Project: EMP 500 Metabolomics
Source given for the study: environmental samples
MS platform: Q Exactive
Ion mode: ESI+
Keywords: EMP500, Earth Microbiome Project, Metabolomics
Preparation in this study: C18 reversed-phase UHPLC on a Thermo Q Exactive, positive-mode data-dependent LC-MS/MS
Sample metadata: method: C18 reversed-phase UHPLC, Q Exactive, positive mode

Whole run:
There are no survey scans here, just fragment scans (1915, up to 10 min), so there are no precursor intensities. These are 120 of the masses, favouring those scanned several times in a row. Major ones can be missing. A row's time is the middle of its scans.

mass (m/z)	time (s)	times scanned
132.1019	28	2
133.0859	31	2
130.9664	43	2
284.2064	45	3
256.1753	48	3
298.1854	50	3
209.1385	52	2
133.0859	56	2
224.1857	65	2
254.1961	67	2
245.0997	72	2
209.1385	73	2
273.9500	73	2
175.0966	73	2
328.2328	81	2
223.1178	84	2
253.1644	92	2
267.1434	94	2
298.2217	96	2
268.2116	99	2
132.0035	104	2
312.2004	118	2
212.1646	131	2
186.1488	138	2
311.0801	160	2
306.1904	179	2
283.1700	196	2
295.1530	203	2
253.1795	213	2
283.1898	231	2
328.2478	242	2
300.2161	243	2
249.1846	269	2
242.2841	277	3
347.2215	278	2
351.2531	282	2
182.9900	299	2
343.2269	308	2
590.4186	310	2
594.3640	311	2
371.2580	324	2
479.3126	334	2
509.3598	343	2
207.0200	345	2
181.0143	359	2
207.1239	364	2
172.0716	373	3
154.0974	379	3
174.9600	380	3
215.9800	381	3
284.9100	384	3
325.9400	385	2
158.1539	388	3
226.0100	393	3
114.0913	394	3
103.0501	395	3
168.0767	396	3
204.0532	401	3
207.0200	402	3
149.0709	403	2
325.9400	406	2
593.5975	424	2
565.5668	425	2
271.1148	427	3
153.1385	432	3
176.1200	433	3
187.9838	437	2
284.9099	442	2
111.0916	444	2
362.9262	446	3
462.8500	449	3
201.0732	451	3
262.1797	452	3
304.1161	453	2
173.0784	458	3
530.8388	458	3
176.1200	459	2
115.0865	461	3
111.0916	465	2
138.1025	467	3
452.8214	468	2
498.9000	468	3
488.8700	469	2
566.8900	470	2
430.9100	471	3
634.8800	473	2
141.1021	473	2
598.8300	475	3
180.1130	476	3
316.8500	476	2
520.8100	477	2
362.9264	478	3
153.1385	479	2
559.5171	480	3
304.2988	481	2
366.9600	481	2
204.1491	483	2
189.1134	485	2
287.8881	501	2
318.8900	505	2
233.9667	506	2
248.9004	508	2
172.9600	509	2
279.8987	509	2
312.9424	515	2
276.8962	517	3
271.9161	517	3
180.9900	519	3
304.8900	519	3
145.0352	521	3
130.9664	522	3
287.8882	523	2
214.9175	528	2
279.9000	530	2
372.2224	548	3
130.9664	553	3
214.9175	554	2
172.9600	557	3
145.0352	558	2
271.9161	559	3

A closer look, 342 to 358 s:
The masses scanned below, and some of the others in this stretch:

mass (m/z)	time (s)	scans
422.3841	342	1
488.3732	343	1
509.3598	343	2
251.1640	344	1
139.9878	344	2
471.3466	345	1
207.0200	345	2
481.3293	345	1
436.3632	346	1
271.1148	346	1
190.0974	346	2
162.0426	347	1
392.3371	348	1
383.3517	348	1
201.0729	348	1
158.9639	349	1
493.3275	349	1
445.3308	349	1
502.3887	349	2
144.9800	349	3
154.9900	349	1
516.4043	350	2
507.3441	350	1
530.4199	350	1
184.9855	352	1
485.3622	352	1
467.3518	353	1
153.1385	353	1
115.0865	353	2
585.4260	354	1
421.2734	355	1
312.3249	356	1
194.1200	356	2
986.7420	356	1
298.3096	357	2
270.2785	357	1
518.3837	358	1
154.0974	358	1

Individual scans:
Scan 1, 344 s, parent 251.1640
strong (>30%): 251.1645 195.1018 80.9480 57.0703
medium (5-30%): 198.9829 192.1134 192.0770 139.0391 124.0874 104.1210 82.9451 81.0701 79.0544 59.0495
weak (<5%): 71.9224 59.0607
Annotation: [M+H]+ of C15H22O3; best candidate, uncertain: 3,5-Di-Tert-Butyl-4-Hydroxybenzoic Acid, CC(C)(C)c1cc(C(=O)O)cc(C(C)(C)C)c1O. (p = 0.70).
Structure candidates for C15H22O3 [M+H]+, most likely first: 3,5-Di-Tert-Butyl-4-Hydroxybenzoic Acid, CC(C)(C)c1cc(C(=O)O)cc(C(C)(C)C)c1O: 0.70; something else: 0.30
Assigned peaks: 251.1645: C15H23O3+ precursor; 195.1018: C11H15O3+ (C4H8 lost); 139.0391: C7H7O3+ (C8H16 lost); 81.0701: C6H9+ (C9H14O3 lost); 79.0544: C6H7+ (C9H16O3 lost); 59.0495: C3H7O+ (C12H16O2 lost); 57.0703: C4H9+ (C11H14O3 lost)

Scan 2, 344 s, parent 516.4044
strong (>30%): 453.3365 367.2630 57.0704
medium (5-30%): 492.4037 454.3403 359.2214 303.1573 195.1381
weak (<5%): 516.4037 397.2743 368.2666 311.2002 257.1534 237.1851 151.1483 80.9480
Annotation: Likely formula C32H50O4 ([M+NH4]+, ion C32H54NO4+). (p = 0.87).
Assigned peaks: 516.4037: C32H54NO4+ precursor; 453.3365: C30H45O3+; 359.2214: C22H31O4+ (C10H23N lost); 195.1381: C12H19O2+; 57.0704: C4H9+

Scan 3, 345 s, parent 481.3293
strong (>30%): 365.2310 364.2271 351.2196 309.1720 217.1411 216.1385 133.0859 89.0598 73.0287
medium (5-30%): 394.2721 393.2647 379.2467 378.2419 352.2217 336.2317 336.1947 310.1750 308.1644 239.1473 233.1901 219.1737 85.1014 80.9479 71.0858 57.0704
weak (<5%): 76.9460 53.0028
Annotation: By mass alone: 133.0859 C6H13O3+, 89.0598 C4H9O2+, 85.1014 C6H13+, 73.0287 C3H5O2+, 71.0858 C5H11+, 57.0704 C4H9+.

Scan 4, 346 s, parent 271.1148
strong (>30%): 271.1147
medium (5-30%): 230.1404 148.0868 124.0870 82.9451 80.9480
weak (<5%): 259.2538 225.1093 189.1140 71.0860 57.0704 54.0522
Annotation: Reads as inorganic or metal-containing ion. A better scan would help confirm this. (p = 0.78)

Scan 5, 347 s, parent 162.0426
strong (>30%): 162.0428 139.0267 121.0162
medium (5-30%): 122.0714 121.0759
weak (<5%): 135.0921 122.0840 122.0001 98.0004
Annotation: Unknown.

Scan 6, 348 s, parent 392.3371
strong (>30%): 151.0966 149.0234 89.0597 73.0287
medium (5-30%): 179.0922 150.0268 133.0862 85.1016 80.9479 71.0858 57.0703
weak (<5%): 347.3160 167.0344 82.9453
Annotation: Likely formula C21H42O5 ([M+NH4]+, ion C21H46NO5+). (p = 0.78).
Structure candidates for C21H42O5 [M+NH4]+, most likely first: CCCCCCCCCCCCCCOCCOCCOCCOC=O (in silico): 0.19; something else: 0.81
Assigned peaks: 179.0922: C7H15O5+; 151.0966: C6H15O4+; 85.1016: C6H13+; 73.0287: C3H5O2+; 71.0858: C5H11+; 57.0703: C4H9+

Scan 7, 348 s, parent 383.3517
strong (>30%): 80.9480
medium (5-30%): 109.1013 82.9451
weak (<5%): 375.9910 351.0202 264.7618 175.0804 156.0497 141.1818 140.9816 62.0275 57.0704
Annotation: The ion is C24H47O3+. A better scan would help confirm this. Some main peaks are unassigned, so the spectrum may be mixed.

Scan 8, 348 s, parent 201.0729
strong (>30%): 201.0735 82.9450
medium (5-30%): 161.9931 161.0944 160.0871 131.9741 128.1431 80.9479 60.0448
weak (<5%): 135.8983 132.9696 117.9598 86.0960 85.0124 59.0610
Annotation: Reads as inorganic or metal-containing ion. A better scan would help confirm this. (p = 0.78)

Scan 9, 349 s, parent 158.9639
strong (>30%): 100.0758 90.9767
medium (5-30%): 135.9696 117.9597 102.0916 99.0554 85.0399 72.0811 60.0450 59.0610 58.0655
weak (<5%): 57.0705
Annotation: No annotation.

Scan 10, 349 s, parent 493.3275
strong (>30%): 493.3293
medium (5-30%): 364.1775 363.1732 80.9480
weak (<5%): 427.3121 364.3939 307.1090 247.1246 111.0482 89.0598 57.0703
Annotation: By mass alone: 89.0598 C4H9O2+, 57.0703 C4H9+.

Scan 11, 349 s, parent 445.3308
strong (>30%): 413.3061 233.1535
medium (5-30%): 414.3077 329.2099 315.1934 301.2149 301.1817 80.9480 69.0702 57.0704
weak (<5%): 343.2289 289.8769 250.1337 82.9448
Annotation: Likely formula C28H44O4 ([M+H]+, ion C28H45O4+). (p = 0.76).
Assigned peaks: 413.3061: C27H41O3+ (CH4O lost); 329.2099: C21H29O3+ (C7H16O lost); 301.2149: C20H29O2+ (C8H16O2 lost); 233.1535: C15H21O2+; 69.0702: C5H9+; 57.0704: C4H9+

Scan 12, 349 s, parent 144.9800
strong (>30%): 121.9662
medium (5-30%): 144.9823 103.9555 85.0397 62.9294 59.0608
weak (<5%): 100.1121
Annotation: Reads as inorganic or metal-containing ion. A better scan would help confirm this. (p = 0.78)

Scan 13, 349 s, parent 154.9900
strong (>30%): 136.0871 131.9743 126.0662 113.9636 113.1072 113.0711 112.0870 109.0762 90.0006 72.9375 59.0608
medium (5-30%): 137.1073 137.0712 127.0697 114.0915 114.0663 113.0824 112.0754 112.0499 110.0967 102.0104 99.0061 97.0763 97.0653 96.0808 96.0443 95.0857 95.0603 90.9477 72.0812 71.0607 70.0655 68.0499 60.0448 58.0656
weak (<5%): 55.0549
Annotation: Probably not a sample metabolite as such: iron adduct ion, FeC4H7N2O+. (p = 0.93)

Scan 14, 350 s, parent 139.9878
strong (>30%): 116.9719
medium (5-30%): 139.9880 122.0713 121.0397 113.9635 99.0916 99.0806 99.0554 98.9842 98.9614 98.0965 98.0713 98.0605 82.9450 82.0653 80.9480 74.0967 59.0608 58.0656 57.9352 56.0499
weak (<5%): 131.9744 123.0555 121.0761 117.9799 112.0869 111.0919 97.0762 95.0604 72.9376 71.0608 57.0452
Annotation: Probably not a sample metabolite as such: nickel adduct ion, NiC4H6N2+. (p = 0.60)

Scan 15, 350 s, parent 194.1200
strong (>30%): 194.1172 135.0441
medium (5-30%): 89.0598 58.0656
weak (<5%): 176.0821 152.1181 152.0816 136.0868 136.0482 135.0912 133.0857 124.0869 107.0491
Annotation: Likely formula C11H15NO2 ([M+H]+, ion C11H16NO2+). (p = 0.89).
Assigned peaks: 194.1172: C11H16NO2+ precursor; 135.0441: C8H7O2+ (C3H9N lost); 58.0656: C3H8N+ (C8H8O2 lost)

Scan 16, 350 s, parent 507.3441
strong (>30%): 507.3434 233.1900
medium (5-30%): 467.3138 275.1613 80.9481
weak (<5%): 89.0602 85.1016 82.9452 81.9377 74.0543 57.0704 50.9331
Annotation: Ion formula probably C31H48NaO4+. This ion alone may not settle the call. (p = 0.72).
Assigned peaks: 507.3434: C31H48NaO4+ precursor; 275.1613: C15H24NaO3+; 233.1900: C16H25O+; 85.1016: C6H13+; 57.0704: C4H9+

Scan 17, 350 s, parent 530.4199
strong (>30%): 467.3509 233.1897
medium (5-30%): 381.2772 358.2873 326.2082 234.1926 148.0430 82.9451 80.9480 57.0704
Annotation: Ion formula probably C33H56NO4+. (p = 0.80).
Assigned peaks: 467.3509: C31H47O3+; 233.1897: C16H25O+; 57.0704: C4H9+

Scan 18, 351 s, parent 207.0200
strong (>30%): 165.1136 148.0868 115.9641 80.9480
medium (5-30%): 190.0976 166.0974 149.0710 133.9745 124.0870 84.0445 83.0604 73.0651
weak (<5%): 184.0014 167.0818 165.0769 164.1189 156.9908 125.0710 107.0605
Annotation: Unknown.

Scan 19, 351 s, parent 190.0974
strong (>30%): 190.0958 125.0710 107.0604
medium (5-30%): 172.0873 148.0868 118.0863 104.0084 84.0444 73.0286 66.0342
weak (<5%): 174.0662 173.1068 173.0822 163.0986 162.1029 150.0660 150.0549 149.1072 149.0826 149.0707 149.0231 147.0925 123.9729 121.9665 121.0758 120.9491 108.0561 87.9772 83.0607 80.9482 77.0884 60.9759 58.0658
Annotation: Precursor loses H2O to 172.0873, C2H2O to 148.0868. By mass alone: 148.0868 C8H10N3+, 107.0604 C6H7N2+, 84.0444 C4H6NO+, 66.0342 C4H4N+.

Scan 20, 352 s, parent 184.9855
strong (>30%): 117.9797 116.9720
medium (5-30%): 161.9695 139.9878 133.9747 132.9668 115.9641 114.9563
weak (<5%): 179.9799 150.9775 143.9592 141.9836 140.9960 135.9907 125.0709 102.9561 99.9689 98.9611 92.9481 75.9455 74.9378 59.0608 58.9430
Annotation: Reads as inorganic or metal-containing ion. (p = 0.80)

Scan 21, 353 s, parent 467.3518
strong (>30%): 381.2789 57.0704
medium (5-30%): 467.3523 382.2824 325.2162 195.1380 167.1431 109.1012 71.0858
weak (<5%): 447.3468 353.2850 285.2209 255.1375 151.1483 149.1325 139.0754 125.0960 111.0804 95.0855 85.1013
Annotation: Ion formula probably C31H47O3+. (p = 0.81).
Assigned peaks: 467.3523: C31H47O3+ precursor; 381.2789: C26H37O2+ (C5H10O lost); 325.2162: C22H29O2+ (C9H18O lost); 195.1380: C12H19O2+; 167.1431: C11H19O+; 151.1483: C11H19+; 149.1325: C11H17+; 139.0754: C8H11O2+; 109.1012: C8H13+; 71.0858: C5H11+; 57.0704: C4H9+

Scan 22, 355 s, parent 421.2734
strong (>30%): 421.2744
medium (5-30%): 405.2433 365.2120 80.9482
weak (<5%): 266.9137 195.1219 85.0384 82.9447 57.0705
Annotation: Precursor loses C4H8 to 365.2120. By mass alone: 57.0705 C4H9+.

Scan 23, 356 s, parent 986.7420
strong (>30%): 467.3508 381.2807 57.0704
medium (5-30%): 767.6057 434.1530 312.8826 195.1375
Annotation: Ion formula probably C62H100NO8+. This ion alone may not settle the call. (p = 0.65).
Assigned peaks: 467.3508: C31H47O3+; 381.2807: C26H37O2+; 195.1375: C12H19O2+; 57.0704: C4H9+

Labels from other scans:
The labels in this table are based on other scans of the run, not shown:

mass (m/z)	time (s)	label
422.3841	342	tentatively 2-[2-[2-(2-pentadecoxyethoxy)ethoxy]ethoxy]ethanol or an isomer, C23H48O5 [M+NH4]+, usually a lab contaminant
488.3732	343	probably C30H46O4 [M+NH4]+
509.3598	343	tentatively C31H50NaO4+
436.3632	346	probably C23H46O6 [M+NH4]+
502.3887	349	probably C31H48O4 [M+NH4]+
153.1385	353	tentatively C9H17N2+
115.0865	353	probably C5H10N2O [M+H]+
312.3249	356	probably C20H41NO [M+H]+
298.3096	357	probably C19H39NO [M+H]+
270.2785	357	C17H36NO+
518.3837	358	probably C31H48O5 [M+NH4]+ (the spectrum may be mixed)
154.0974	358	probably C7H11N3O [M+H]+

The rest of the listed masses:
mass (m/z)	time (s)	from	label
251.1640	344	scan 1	tentatively 3,5-Di-Tert-Butyl-4-Hydroxybenzoic Acid, C15H22O3 [M+H]+, usually a lab contaminant
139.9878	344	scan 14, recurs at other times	probably a nickel adduct ion (perhaps background, or a peak's tail)
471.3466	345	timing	probably [M+H]+ of the molecule that gives 488.3732 (C30H46O4)
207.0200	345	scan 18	unknown
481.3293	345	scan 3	unknown
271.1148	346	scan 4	probably an inorganic or metal-containing ion
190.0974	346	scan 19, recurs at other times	unknown (perhaps background, or a peak's tail)
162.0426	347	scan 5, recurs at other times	unknown (perhaps background, or a peak's tail)
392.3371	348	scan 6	probably C21H42O5 [M+NH4]+
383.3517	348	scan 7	probably C24H47O3+ (the spectrum may be mixed)
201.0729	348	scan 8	probably an inorganic or metal-containing ion
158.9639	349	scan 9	unknown
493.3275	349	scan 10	unknown
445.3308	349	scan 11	probably C28H44O4 [M+H]+
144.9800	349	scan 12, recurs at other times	probably an inorganic or metal-containing ion (perhaps background, or a peak's tail)
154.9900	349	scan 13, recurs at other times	probably an iron adduct ion (perhaps background, or a peak's tail)
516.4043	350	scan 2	probably C32H50O4 [M+NH4]+
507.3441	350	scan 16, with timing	probably [M+Na]+ of the molecule that gives 502.3887 (C31H48O4)
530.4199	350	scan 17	tentatively C33H56NO4+
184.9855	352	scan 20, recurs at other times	probably an inorganic or metal-containing ion (perhaps background, or a peak's tail)
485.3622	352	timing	probably [M+H]+ of the molecule that gives 502.3887 (C31H48O4)
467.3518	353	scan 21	tentatively C31H47O3+
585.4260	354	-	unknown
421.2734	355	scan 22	unknown
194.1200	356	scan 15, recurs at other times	probably C11H15NO2 [M+H]+ (perhaps background, or a peak's tail)
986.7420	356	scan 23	tentatively C62H100NO8+

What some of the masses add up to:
- At 343 s, 2 masses probably come from one molecule, C30H46O4: 488.3732 [M+NH4]+ and 471.3466 [M+H]+.
- At 349 s, 3 masses probably come from one molecule, C31H48O4: 502.3887 [M+NH4]+, 485.3622 [M+H]+ and 507.3441 [M+Na]+.